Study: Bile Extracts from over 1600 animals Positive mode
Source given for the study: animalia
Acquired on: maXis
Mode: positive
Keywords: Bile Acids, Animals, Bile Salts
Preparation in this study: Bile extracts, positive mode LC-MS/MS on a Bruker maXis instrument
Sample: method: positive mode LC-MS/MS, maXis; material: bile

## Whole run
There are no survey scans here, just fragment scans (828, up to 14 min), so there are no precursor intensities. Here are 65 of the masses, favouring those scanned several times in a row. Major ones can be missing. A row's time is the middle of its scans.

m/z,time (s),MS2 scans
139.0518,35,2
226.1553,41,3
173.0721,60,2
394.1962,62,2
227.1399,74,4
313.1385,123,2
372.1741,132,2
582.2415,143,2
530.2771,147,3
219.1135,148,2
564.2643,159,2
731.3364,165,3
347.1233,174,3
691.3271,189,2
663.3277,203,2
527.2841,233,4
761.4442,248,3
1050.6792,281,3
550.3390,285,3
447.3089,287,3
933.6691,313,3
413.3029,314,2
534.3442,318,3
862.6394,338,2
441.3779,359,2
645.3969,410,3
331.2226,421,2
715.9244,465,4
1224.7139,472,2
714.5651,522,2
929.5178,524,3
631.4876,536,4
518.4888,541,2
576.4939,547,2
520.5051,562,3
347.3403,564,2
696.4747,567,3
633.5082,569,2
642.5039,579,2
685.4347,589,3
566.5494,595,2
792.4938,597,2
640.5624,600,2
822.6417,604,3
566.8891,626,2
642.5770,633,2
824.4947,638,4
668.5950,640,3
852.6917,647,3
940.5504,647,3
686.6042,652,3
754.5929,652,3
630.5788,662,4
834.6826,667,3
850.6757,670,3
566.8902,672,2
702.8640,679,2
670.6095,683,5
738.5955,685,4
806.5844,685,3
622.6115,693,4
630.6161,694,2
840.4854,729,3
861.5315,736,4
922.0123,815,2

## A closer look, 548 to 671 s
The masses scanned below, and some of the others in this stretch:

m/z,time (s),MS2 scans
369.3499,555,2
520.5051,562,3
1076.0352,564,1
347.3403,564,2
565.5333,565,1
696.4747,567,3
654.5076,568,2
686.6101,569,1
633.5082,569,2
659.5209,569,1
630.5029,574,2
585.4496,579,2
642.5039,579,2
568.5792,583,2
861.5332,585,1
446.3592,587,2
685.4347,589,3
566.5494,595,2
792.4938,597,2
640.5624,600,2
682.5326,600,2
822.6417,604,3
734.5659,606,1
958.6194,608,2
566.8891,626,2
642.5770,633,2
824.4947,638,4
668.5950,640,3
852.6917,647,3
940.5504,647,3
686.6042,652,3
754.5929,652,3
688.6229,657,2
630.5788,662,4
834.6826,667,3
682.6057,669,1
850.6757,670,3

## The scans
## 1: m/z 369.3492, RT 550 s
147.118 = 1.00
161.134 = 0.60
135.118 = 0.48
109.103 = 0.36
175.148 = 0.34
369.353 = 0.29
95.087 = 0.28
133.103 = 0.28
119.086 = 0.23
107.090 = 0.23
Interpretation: Composition C27H45+; not identified further. (p = 1.00).
Peak assignments: 95.087 C7H11+; 109.103 C8H13+; 119.086 C9H11+; 133.103 C10H13+; 135.118 C10H15+; 147.118 C11H15+; 161.134 C12H17+; 175.148 C13H19+; 369.353 C27H45+ (precursor)

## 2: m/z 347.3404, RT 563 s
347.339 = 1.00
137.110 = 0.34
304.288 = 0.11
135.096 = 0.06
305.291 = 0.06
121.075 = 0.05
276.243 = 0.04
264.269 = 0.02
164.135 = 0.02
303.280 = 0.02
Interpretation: By mass alone: 137.110 C8H13N2+. Ranked ion formulas (unconfirmed): C23H43N2+, score 0.47. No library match.

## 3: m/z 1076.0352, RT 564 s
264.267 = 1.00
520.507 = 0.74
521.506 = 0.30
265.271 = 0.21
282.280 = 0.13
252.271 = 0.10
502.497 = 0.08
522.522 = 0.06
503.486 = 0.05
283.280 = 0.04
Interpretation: Composition C68H135N2O6+; not identified further. Some main peaks are unassigned, so the spectrum may be mixed.

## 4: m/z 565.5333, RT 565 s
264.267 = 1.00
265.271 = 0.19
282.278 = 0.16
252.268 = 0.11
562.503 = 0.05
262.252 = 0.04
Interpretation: Ranked ion formulas (unconfirmed): C35H69N2O3+, score 0.16. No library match.

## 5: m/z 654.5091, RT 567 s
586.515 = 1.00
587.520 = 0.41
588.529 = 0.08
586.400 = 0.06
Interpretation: Likely inorganic or metal-containing ion. (p = 0.80)

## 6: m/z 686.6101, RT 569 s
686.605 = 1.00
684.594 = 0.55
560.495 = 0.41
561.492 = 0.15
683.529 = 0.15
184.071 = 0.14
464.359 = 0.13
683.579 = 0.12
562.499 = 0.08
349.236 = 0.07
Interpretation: Likely inorganic or metal-containing ion. A better scan would help confirm this. (p = 0.70)

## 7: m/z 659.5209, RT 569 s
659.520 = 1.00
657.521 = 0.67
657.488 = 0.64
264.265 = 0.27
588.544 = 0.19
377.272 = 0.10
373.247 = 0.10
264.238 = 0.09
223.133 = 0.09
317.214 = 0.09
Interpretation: Best ion formula, uncertain: C39H72NaO6+. A better scan would help confirm this.

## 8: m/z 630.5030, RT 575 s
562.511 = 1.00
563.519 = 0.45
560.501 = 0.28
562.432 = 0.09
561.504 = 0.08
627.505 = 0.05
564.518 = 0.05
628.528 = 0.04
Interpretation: Likely inorganic or metal-containing ion. (p = 0.80)

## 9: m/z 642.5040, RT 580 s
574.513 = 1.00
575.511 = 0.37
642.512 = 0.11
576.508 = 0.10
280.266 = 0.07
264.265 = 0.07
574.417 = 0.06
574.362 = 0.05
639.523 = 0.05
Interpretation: Likely inorganic or metal-containing ion. (p = 0.80)

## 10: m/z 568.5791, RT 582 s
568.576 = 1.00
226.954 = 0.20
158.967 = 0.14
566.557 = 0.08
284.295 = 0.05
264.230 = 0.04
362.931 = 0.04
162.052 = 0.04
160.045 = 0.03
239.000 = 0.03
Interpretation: Likely inorganic or metal-containing ion. (p = 0.80)

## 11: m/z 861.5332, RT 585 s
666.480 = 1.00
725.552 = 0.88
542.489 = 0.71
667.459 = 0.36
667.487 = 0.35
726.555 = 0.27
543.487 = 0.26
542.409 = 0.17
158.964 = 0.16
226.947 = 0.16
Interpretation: Best ion formula, uncertain: C50H79NaO8P+. Another ion of the same compound would help confirm this. (p = 0.71)

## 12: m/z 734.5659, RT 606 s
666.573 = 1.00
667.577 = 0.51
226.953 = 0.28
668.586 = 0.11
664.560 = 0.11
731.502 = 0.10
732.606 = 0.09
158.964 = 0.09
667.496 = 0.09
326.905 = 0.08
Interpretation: Best ion formula, uncertain: C40H81NO8P+.

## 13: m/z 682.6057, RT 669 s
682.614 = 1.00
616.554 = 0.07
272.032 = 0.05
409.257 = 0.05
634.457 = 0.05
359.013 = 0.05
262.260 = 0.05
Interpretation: Best ion formula, uncertain: C45H80NO3+. Another ion of the same compound would help confirm this.

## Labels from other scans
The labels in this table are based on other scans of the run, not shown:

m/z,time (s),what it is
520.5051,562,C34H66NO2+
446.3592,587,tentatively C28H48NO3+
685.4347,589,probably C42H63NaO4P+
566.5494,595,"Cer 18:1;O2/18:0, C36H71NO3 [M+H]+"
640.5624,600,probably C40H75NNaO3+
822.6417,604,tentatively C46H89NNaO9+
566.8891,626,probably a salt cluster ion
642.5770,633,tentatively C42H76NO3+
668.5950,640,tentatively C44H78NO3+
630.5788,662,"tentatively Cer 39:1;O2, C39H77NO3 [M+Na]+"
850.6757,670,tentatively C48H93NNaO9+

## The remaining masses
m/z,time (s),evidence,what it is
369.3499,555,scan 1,C27H45+
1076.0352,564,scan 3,probably C68H135N2O6+ (the spectrum may be mixed)
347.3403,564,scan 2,unknown
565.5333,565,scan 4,unknown
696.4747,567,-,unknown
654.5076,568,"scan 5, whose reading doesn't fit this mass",unknown
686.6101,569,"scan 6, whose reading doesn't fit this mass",unknown
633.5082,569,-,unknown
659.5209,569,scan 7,tentatively C39H72NaO6+
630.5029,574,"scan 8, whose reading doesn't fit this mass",unknown
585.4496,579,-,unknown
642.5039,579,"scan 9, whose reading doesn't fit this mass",unknown
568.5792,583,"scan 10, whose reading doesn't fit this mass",unknown
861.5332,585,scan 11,tentatively C50H79NaO8P+
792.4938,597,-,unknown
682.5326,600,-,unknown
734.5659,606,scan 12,tentatively C40H81NO8P+
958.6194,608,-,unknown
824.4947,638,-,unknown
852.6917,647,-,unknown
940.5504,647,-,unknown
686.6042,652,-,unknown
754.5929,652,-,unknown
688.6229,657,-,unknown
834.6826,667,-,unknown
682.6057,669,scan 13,tentatively C45H80NO3+